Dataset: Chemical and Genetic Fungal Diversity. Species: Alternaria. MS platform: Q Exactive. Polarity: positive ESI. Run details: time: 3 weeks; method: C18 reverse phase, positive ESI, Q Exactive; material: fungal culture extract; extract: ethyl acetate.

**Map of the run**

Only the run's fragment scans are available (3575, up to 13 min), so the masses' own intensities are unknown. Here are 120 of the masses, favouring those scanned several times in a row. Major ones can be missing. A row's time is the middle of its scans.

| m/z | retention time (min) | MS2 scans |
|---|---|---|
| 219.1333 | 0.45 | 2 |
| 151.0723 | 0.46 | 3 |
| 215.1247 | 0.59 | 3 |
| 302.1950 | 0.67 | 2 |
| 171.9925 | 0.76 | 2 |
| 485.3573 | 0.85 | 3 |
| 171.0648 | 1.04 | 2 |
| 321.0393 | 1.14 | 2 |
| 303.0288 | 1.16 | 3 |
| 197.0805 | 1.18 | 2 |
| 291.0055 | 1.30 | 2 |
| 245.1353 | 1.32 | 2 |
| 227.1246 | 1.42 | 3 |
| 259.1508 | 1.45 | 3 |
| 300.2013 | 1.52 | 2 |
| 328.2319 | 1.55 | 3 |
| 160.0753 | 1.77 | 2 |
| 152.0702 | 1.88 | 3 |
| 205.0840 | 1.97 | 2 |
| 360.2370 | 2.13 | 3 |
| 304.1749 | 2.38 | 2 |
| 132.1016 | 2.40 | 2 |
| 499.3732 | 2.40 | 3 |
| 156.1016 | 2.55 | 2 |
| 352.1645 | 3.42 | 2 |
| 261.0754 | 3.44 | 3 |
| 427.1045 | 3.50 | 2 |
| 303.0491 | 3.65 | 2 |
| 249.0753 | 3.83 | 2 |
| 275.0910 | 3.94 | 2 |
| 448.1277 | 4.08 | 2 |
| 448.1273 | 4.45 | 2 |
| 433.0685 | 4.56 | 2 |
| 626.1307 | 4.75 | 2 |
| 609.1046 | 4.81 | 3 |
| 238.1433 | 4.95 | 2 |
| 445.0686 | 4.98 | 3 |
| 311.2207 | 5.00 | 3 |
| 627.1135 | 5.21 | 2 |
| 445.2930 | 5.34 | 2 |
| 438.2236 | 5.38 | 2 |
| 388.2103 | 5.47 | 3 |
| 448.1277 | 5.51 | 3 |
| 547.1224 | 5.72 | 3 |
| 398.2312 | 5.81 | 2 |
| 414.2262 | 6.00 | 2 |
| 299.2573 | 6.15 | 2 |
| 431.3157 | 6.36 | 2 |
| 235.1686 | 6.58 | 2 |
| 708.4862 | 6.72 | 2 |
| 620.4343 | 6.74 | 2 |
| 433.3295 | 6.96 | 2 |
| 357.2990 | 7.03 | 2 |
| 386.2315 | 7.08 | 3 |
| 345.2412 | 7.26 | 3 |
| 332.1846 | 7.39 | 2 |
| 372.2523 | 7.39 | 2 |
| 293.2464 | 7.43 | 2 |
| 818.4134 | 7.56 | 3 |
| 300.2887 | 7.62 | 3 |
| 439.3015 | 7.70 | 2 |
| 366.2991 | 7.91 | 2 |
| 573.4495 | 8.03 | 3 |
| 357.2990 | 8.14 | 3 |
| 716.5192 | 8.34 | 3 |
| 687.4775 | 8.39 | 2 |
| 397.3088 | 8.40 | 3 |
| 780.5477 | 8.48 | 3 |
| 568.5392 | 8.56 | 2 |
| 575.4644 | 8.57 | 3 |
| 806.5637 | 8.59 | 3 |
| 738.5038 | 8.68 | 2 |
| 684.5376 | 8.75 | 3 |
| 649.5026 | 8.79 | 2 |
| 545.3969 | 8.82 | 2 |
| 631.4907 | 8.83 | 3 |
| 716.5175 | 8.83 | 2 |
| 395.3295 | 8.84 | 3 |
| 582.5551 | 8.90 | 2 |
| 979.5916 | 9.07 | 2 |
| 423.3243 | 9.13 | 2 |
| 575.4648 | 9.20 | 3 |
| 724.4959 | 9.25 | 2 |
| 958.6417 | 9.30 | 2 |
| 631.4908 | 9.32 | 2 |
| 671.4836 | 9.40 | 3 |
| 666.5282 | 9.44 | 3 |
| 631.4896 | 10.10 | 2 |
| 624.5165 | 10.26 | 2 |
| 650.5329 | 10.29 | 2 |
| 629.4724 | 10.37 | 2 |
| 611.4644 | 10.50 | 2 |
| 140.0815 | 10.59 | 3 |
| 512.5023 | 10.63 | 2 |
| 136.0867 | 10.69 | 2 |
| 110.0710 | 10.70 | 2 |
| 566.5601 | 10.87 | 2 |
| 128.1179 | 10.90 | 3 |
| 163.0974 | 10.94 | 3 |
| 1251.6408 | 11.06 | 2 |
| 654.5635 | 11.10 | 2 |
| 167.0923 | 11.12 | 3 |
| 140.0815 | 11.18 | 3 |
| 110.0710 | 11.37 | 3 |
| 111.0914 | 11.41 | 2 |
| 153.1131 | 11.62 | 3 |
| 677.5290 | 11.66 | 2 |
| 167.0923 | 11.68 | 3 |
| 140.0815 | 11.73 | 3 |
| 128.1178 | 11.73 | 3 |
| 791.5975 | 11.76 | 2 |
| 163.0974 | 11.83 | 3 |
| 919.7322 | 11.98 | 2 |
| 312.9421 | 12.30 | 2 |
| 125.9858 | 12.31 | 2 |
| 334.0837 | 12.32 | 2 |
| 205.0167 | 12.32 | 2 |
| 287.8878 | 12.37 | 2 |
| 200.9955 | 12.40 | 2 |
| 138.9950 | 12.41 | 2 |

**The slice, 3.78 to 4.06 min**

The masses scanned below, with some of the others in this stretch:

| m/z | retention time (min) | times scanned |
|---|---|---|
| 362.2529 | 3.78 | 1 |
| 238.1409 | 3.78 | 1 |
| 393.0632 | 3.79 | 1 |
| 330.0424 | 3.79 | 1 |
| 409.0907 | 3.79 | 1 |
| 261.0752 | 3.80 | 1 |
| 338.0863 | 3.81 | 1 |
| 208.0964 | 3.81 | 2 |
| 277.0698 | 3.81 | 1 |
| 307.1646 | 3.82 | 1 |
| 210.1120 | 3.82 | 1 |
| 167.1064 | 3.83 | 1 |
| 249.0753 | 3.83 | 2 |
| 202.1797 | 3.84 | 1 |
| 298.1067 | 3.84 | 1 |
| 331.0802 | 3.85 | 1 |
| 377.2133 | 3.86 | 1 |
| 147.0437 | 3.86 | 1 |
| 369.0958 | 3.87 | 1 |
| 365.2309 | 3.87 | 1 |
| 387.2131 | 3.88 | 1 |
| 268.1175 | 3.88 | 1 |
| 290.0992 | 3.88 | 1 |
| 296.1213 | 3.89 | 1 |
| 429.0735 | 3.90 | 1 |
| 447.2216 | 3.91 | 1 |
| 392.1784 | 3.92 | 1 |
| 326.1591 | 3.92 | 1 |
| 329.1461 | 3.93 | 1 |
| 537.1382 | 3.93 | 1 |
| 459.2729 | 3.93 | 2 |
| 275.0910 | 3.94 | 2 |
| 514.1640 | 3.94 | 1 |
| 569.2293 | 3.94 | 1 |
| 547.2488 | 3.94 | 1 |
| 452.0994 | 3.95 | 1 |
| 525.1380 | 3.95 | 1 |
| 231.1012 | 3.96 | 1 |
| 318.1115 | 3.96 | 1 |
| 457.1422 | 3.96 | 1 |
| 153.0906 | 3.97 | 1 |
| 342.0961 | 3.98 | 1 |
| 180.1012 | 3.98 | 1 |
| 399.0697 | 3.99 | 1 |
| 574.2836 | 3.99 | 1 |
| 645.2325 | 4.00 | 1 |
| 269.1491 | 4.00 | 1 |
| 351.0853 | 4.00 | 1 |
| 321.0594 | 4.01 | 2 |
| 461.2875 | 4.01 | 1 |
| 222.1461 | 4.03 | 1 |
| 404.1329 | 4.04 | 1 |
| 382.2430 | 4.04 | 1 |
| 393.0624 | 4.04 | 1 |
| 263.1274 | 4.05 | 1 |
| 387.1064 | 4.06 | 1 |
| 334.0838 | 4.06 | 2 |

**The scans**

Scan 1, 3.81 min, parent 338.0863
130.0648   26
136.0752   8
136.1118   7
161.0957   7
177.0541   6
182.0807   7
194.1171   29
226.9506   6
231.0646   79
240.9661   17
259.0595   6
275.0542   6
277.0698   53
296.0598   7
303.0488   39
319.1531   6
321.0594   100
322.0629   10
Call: Composition C15H16NO8+; not identified further. (p = 1.00).
Peak assignments: 161.0957: C11H13O+; 177.0541: C10H9O3+; 182.0807: C9H12NO3+; 231.0646: C13H11O4+; 259.0595: C14H11O5+ (loss of CH5NO3); 275.0542: C14H11O6+ (loss of CH5NO2); 277.0698: C14H13O6+ (loss of CH3NO2); 303.0488: C15H11O7+ (loss of H2O + NH3); 321.0594: C15H13O8+ (loss of NH3)

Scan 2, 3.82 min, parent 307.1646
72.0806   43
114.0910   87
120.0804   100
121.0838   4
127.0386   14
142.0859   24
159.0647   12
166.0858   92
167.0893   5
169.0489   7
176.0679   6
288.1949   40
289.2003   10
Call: [M+H]+ of C16H22N2O4; a weak lead is Acetyl-valyl-phenylalanine, CC(=O)NC(C(=O)NC(Cc1ccccc1)C(=O)O)C(C)C or something close to it. (p = 0.54). Likely class: Carboxylic acids and derivatives.
Peak assignments: 72.0806: C4H10N+; 114.0910: C6H12NO+; 120.0804: C8H10N+; 127.0386: C6H7O3+; 142.0859: C7H12NO2+; 159.0647: C7H11O4+; 166.0858: C9H12NO2+; 169.0489: C8H9O4+

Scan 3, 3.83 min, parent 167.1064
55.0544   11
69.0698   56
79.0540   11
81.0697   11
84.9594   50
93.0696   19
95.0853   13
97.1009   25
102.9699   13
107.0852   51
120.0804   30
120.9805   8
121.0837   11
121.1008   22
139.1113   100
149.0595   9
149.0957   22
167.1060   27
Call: Mass differences fit H2O to 149.0957, CO to 139.1113, C2H4O2 to 107.0852. Formula candidates: C10H15O2+, score 0.77. Assuming C10H15O2+: fragment formulas: 149.0957 C10H13O+, 139.1113 C9H15O+, 107.0852 C8H11+, 97.1009 C7H13+, 95.0853 C7H11+, 93.0696 C7H9+, 81.0697 C6H9+, 79.0540 C6H7+, 69.0698 C5H9+, 55.0544 C4H7+.

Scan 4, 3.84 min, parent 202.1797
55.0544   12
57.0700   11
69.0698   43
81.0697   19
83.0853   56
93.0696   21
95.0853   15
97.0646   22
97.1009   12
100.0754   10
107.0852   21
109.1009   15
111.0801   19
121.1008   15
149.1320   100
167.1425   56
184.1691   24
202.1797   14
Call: Composition C11H24NO2+; not identified further. (p = 1.00).
Peak assignments: 55.0544: C4H7+; 57.0700: C4H9+; 69.0698: C5H9+; 81.0697: C6H9+; 83.0853: C6H11+; 93.0696: C7H9+; 95.0853: C7H11+; 97.0646: C6H9O+; 97.1009: C7H13+; 100.0754: C5H10NO+; 107.0852: C8H11+; 109.1009: C8H13+; 111.0801: C7H11O+; 149.1320: C11H17+ (loss of 2 H2O + NH3); 167.1425: C11H19O+ (loss of H2O + NH3); 184.1691: C11H22NO+ (loss of H2O); 202.1797: C11H24NO2+ precursor

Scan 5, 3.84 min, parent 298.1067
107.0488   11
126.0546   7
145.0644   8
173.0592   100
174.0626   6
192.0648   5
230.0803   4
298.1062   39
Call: Ion formula probably C17H16NO4+. (p = 0.86).
Peak assignments: 107.0488: C7H7O+; 126.0546: C6H8NO2+; 145.0644: C10H9O+; 173.0592: C11H9O2+; 192.0648: C10H10NO3+; 230.0803: C13H12NO3+ (loss of C4H4O); 298.1062: C17H16NO4+ precursor

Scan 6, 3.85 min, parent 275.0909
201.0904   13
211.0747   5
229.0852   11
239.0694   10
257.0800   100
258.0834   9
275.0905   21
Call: Ion C15H15O5+, likely [M+H]+ of C15H14O5; structure open. (p = 0.97). Likely class: Benzopyrans.
Structure candidates, most likely first: Altenuene, COc1cc(O)c2c(c1)C1=CC(O)C(O)CC1(C)OC2=O as [M+H-H2O]+, p=0.06; (R)Semivioxanthin, COc1cc(O)c2c(O)c3c(cc2c1)CC(C)OC3=O as [M+H]+, p=0.05; COc1cc(O)c2c(c1)C1=CC(=O)CCC1(C)OC2=O as [M+H]+ (in silico), p=0.03; none of these, p=0.86
Peak assignments: 201.0904: C13H13O2+ (loss of C2H2O3); 211.0747: C14H11O2+ (loss of CH2O2 + H2O); 229.0852: C14H13O3+ (loss of CH2O2); 239.0694: C15H11O3+ (loss of 2 H2O); 257.0800: C15H13O4+ (loss of H2O); 275.0905: C15H15O5+ precursor

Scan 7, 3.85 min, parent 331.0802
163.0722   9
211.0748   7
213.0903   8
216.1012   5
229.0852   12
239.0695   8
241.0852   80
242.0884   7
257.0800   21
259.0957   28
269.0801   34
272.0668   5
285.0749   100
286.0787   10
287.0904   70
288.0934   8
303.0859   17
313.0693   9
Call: Composition C17H15O7+; not identified further. (p = 1.00).
Peak assignments: 211.0748: C14H11O2+; 213.0903: C14H13O2+; 229.0852: C14H13O3+; 239.0695: C15H11O3+ (loss of C2H4O4); 241.0852: C15H13O3+ (loss of C2H2O4); 257.0800: C15H13O4+ (loss of C2H2O3); 259.0957: C15H15O4+ (loss of C2O3); 269.0801: C16H13O4+ (loss of CH2O3); 285.0749: C16H13O5+ (loss of CH2O2); 287.0904: C16H15O5+ (loss of CO2); 303.0859: C16H15O6+ (loss of CO); 313.0693: C17H13O6+ (loss of H2O)

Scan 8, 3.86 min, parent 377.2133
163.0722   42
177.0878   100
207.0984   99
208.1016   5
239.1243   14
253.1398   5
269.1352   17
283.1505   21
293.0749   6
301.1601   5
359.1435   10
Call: [M+H]+ of C14H28N6O6; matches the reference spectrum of COCN(CO)c1nc(N(COC)COC)nc(N(COC)COC)n1. No standard was run, so an isomer is possible.
Peak assignments: 163.0722: C6H7N6+; 177.0878: C7H9N6+; 207.0984: C8H11N6O+; 253.1398: C9H21N2O6+; 283.1505: C11H19N6O3+

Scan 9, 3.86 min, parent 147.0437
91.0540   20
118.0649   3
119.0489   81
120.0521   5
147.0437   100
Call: Composition C9H7O2+; not identified further. (p = 1.00).
Peak assignments: 91.0540: C7H7+ (loss of C2O2); 119.0489: C8H7O+ (loss of CO); 147.0437: C9H7O2+ precursor

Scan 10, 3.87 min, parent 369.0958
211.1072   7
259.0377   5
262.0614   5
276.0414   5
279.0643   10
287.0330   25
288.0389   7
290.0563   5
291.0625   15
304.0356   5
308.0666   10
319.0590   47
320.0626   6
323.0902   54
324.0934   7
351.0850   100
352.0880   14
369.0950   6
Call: Composition C20H17O7+; not identified further. (p = 1.00).
Peak assignments: 279.0643: C17H11O4+ (loss of C3H6O3); 308.0666: C18H12O5+•; 319.0590: C19H11O5+; 323.0902: C19H15O5+ (loss of CH2O2); 351.0850: C20H15O6+ (loss of H2O); 369.0950: C20H17O7+ precursor

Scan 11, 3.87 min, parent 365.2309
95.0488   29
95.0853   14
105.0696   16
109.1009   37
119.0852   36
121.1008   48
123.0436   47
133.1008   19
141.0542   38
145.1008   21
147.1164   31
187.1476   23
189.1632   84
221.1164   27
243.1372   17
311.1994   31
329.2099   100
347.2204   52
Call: Composition C21H33O5+; not identified further. (p = 1.00).
Peak assignments: 95.0488: C6H7O+; 95.0853: C7H11+; 105.0696: C8H9+; 109.1009: C8H13+; 119.0852: C9H11+; 123.0436: C7H7O2+; 133.1008: C10H13+; 141.0542: C7H9O3+; 145.1008: C11H13+; 147.1164: C11H15+; 187.1476: C14H19+; 189.1632: C14H21+; 221.1164: C13H17O3+; 311.1994: C21H27O2+ (loss of 3 H2O); 329.2099: C21H29O3+ (loss of 2 H2O); 347.2204: C21H31O4+ (loss of H2O)

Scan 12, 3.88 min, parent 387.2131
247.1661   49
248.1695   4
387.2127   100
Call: Ion C21H32NaO5+, likely [M+Na]+ of C21H32O5; structure open. (p = 0.98).
Structure candidates for C21H32O5 [M+Na]+, most likely first: Talarolutin B, CC1CC(=O)C2=C(O1)OC1(C)CCC3C(C)(C)C(O)CC(O)C3(C)C1C2, p=0.22; Tricycloalternarene 6a, CC(CCC(O)C(C)(C)O)C1=CCC2(C)OC3=C(CC12)C(=O)CCC3O, p=0.11; Tricycloalternarene E, CC(CO)CCCC(C)C1=CCC2(C)OC3=C(CC12O)C(=O)C(O)CC3, p=0.11; Tricycloalternarene 6b, CC(CCC(O)C(C)(C)O)C1=CCC2(C)OC3=C(CC12)C(=O)C(O)CC3, p=0.08; none of these, p=0.48
Peak assignments: 247.1661: C14H24NaO2+; 387.2127: C21H32NaO5+ precursor

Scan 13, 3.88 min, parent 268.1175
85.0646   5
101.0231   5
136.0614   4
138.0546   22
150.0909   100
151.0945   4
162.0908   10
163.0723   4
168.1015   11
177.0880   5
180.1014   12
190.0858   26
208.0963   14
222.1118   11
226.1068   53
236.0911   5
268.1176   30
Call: Ion formula probably C13H18NO5+. (p = 0.78).
Peak assignments: 85.0646: C5H9O+; 101.0231: C4H5O3+; 138.0546: C7H8NO2+; 150.0909: C9H12NO+; 162.0908: C10H12NO+; 168.1015: C9H14NO2+; 180.1014: C10H14NO2+ (loss of C3H4O3); 190.0858: C11H12NO2+ (loss of C2H6O3); 208.0963: C11H14NO3+ (loss of C2H4O2); 222.1118: C12H16NO3+ (loss of CH2O2); 226.1068: C11H16NO4+ (loss of C2H2O); 236.0911: C12H14NO4+ (loss of CH4O); 268.1176: C13H18NO5+ precursor

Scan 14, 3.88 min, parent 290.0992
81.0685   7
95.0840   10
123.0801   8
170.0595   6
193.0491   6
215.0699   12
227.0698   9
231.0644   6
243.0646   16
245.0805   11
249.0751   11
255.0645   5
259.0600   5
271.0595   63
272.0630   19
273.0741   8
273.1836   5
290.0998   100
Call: Composition C13H17NNaO5+; not identified further. A better scan would help confirm this.

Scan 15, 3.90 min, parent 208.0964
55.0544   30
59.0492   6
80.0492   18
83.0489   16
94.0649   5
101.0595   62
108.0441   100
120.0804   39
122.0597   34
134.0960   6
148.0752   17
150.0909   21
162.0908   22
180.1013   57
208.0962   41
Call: Composition C11H14NO3+; not identified further. (p = 0.99).
Structure candidates, most likely first: 5-[2-formyl-5-(hydroxymethyl)pyrrol-1-yl]pentanoic acid, O=Cc1ccc(CO)n1CCCCC(=O)O as [M+H-H2O]+ (in silico), p=0.06; CC(C)C1C(=O)OCc2ccc(C=O)n21 as [M+H]+, p=0.06; CC(CC(=O)O)Cn1c(C=O)ccc1CO as [M+H-H2O]+ (in silico), p=0.03; none of these, p=0.85
Peak assignments: 55.0544: C4H7+; 59.0492: C3H7O+; 80.0492: C5H6N+; 83.0489: C5H7O+; 94.0649: C6H8N+; 101.0595: C5H9O2+; 108.0441: C6H6NO+; 120.0804: C8H10N+ (loss of C3H4O3); 122.0597: C7H8NO+ (loss of C4H6O2); 134.0960: C9H12N+ (loss of C2H2O3); 148.0752: C9H10NO+ (loss of C2H4O2); 150.0909: C9H12NO+ (loss of C2H2O2); 162.0908: C10H12NO+ (loss of CH2O2); 180.1013: C10H14NO2+ (loss of CO); 208.0962: C11H14NO3+ precursor

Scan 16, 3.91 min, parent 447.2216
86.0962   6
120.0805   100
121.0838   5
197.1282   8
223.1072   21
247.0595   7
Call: Ion C22H31N4O6+, likely [M+H]+ of C22H30N4O6; structure open. (p = 0.75). Likely class: Polypeptides.
Peak assignments: 86.0962: C5H12N+; 120.0805: C8H10N+; 197.1282: C10H17N2O2+; 223.1072: C11H15N2O3+; 247.0595: C13H11O5+

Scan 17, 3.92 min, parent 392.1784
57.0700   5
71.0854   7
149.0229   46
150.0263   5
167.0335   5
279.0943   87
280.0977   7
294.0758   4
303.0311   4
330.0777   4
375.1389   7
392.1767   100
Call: Ion C17H27N3NaO6+, likely [M+Na]+ of C17H27N3O6; structure open. (p = 0.71).
Peak assignments: 57.0700: C4H9+; 71.0854: C5H11+; 149.0229: C8H5O3+; 167.0335: C8H7O4+; 279.0943: C11H16N2NaO5+; 392.1767: C17H27N3NaO6+ precursor

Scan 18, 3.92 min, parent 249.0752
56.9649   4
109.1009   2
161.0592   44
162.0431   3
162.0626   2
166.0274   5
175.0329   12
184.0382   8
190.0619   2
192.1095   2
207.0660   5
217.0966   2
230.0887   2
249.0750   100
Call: Ion C13H13O5+, likely [M+H]+ of C13H12O5; structure open. (p = 0.77).
Peak assignments: 161.0592: C10H9O2+ (loss of C3H4O3); 249.0750: C13H13O5+ precursor

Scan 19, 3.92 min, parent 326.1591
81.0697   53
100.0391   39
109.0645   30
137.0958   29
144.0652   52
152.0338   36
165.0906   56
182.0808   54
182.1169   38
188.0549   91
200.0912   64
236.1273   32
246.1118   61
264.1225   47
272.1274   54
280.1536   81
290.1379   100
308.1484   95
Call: Ion C16H24NO6+, likely [M+H]+ of C16H23NO6; structure open. (p = 0.98).
Peak assignments: 81.0697: C6H9+; 100.0391: C4H6NO2+; 109.0645: C7H9O+; 137.0958: C9H13O+; 144.0652: C6H10NO3+; 152.0338: C7H6NO3+; 165.0906: C10H13O2+; 182.0808: C9H12NO3+; 182.1169: C10H16NO2+; 188.0549: C7H10NO5+; 200.0912: C9H14NO4+; 236.1273: C13H18NO3+ (loss of C3H6O3); 246.1118: C14H16NO3+; 264.1225: C14H18NO4+ (loss of C2H6O2); 272.1274: C16H18NO3+ (loss of 3 H2O); 280.1536: C15H22NO4+ (loss of CH2O2); 290.1379: C16H20NO4+ (loss of 2 H2O); 308.1484: C16H22NO5+ (loss of H2O)

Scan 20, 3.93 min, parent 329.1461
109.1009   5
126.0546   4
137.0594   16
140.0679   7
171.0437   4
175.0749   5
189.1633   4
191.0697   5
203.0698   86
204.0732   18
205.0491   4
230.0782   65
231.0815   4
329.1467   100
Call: [M+Na]+ of C16H22N2O4; probably acetyl-phenylalanylvaline, CC(=O)NC(Cc1ccccc1)C(=O)NC(C(=O)O)C(C)C or a near isomer. (p = 0.74).
Structure candidates for C16H22N2O4 [M+Na]+, most likely first: acetyl-phenylalanylvaline, CC(=O)NC(Cc1ccccc1)C(=O)NC(C(=O)O)C(C)C, p=0.26; none of these, p=0.74
Peak assignments: 109.1009: C8H13+; 126.0546: C6H8NO2+; 137.0594: C8H9O2+; 140.0679: C5H11NNaO2+; 171.0437: C11H7O2+; 175.0749: C11H11O2+; 189.1633: C14H21+; 191.0697: C11H11O3+; 203.0698: C12H11O3+; 205.0491: C11H9O4+; 230.0782: C11H13NNaO3+ (loss of C5H9NO); 329.1467: C16H22N2NaO4+ precursor

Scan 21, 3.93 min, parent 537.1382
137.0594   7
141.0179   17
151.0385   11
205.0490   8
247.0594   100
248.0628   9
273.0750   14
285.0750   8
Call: Small ions: 141.0179 C6H5O4+, 137.0594 C8H9O2+.

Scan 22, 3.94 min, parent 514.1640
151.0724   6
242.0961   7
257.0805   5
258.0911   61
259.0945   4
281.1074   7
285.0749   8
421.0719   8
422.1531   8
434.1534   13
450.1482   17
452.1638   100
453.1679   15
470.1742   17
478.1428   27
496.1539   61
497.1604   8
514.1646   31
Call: Formula C23H21F2N7O5 ([M+H]+), rings plus double bonds: 16. No structure assigned.
Peak assignments: 421.0719: C21H11F2N4O4+; 422.1531: C21H18F2N7O+ (loss of C2H4O4); 434.1534: C22H18F2N7O+ (loss of CH4O4); 450.1482: C22H18F2N7O2+ (loss of CH2O2 + H2O); 452.1638: C22H20F2N7O2+ (loss of CH2O3); 470.1742: C22H22F2N7O3+ (loss of CO2); 478.1428: C23H18F2N7O3+ (loss of 2 H2O); 496.1539: C23H20F2N7O4+ (loss of H2O); 514.1646: C23H22F2N7O5+ precursor

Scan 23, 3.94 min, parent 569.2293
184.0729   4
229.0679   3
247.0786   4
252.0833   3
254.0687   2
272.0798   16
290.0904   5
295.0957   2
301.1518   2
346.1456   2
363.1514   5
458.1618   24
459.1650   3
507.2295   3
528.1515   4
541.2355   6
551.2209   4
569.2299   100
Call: Mass differences fit CO to 541.2355. Formula candidates: C30H37N2O7S+, score 0.39.

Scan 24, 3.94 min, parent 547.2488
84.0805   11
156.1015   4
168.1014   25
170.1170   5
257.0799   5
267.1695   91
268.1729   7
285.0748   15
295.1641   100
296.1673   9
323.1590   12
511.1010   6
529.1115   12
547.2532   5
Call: Small ions: 170.1170 C9H16NO2+, 84.0805 C5H10N+.

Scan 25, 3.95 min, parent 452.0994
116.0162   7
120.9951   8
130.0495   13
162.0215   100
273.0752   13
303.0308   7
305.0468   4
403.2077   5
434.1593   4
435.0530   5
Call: Small ions: 130.0495 C5H8NO3+. Formula candidates: C20H22NO9S+, score 0.45.

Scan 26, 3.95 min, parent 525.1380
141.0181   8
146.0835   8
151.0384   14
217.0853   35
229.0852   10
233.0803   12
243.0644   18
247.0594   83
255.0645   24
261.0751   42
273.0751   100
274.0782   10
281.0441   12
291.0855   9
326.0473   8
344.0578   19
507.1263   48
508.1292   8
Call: Ion C27H25O11+, likely [M+H]+ of C27H24O11; structure open. (p = 0.83).
Peak assignments: 141.0181: C6H5O4+; 151.0384: C8H7O3+; 217.0853: C13H13O3+; 229.0852: C14H13O3+; 233.0803: C13H13O4+; 243.0644: C14H11O4+; 247.0594: C13H11O5+; 255.0645: C15H11O4+; 261.0751: C14H13O5+; 273.0751: C15H13O5+; 281.0441: C16H9O5+; 291.0855: C15H15O6+; 507.1263: C27H23O10+ (loss of H2O)

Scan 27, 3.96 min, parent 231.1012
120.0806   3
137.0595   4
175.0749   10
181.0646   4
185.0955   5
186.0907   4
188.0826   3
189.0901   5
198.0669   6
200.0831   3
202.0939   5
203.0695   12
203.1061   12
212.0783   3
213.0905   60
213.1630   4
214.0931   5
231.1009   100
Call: Composition C14H15O3+; not identified further. (p = 0.99).
Peak assignments: 137.0595: C8H9O2+ (loss of C6H6O); 175.0749: C11H11O2+ (loss of C3H4O); 181.0646: C13H9O+; 185.0955: C13H13O+ (loss of CH2O2); 189.0901: C12H13O2+ (loss of C2H2O); 198.0669: C13H10O2+•; 203.0695: C12H11O3+ (loss of C2H4); 203.1061: C13H15O2+ (loss of CO); 213.0905: C14H13O2+ (loss of H2O); 231.1009: C14H15O3+ precursor

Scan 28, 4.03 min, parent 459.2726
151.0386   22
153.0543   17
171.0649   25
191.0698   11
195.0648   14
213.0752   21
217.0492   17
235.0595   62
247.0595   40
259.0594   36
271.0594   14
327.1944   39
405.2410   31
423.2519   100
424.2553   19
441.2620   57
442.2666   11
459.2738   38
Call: Composition C27H39O6+; not identified further. (p = 1.00).
Peak assignments: 151.0386: C8H7O3+; 153.0543: C8H9O3+; 171.0649: C8H11O4+; 191.0698: C11H11O3+; 195.0648: C10H11O4+; 213.0752: C10H13O5+; 217.0492: C12H9O4+; 235.0595: C12H11O5+; 247.0595: C13H11O5+; 259.0594: C14H11O5+; 327.1944: C21H27O3+; 405.2410: C27H33O3+ (loss of 3 H2O); 423.2519: C27H35O4+ (loss of 2 H2O); 441.2620: C27H37O5+ (loss of H2O); 459.2738: C27H39O6+ precursor

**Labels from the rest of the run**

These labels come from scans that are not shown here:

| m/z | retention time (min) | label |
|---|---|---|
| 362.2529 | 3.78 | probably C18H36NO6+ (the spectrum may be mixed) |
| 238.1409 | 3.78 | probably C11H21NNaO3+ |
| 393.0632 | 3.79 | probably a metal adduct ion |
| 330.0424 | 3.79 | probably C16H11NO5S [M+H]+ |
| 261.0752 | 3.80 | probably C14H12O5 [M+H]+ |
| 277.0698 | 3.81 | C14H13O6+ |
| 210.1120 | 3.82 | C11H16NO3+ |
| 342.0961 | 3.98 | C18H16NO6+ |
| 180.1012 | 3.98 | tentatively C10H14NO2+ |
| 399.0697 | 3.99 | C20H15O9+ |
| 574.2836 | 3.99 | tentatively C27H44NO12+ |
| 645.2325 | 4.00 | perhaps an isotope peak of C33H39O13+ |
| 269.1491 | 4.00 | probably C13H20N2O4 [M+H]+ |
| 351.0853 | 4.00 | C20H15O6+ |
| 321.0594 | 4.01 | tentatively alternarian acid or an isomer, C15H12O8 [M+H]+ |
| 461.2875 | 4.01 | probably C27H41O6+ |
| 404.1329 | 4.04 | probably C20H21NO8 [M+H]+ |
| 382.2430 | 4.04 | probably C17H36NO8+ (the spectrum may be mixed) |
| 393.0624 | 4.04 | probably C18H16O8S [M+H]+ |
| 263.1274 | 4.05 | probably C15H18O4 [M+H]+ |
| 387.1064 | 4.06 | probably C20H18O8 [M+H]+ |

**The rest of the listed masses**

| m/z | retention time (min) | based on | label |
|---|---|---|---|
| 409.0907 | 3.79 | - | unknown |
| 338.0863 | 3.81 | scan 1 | C15H16NO8+ |
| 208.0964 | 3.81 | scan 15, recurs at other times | C11H14NO3+ (perhaps background, or a peak's tail) |
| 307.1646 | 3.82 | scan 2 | tentatively Acetyl-valyl-phenylalanine or an isomer, C16H22N2O4 [M+H]+ |
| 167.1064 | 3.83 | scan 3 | unknown |
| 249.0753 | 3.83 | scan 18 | probably C13H12O5 [M+H]+ |
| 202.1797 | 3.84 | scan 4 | C11H24NO2+ |
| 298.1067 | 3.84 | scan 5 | tentatively C17H16NO4+ |
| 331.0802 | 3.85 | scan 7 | C17H15O7+ |
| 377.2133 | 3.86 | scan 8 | putatively COCN(CO)c1nc(N(COC)COC)nc(N(COC)COC)n1, C14H28N6O6 [M+H]+, usually a lab contaminant |
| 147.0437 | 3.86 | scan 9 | C9H7O2+ |
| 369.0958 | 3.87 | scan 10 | C20H17O7+ |
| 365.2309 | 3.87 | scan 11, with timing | probably [M+H]+ of the molecule that gives 387.2131 (C21H32O5) |
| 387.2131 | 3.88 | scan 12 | probably C21H32O5 [M+Na]+ |
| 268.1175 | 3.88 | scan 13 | tentatively C13H18NO5+ |
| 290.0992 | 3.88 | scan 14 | probably C13H17NNaO5+ |
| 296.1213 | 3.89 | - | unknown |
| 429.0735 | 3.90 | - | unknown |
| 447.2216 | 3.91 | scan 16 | probably C22H30N4O6 [M+H]+ |
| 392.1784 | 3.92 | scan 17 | probably C17H27N3O6 [M+Na]+ |
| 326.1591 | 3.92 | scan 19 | probably C16H23NO6 [M+H]+ |
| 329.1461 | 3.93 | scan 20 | likely acetyl-phenylalanylvaline or an isomer, C16H22N2O4 [M+Na]+ |
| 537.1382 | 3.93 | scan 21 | unknown |
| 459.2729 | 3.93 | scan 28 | C27H39O6+ |
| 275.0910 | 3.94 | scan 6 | probably C15H14O5 [M+H]+ |
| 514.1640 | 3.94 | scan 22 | probably C23H21F2N7O5 [M+H]+ |
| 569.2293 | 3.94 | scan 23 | unknown |
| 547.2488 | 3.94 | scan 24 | unknown |
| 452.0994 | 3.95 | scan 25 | unknown |
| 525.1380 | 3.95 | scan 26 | probably C27H24O11 [M+H]+ |
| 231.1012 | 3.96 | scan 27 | C14H15O3+ |
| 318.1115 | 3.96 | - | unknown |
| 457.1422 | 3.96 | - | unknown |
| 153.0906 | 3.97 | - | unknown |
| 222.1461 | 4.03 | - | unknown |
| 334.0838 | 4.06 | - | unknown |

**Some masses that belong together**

- At 3.88 min, 2 masses probably come from one molecule, C21H32O5: 387.2131 [M+Na]+ and 365.2309 [M+H]+.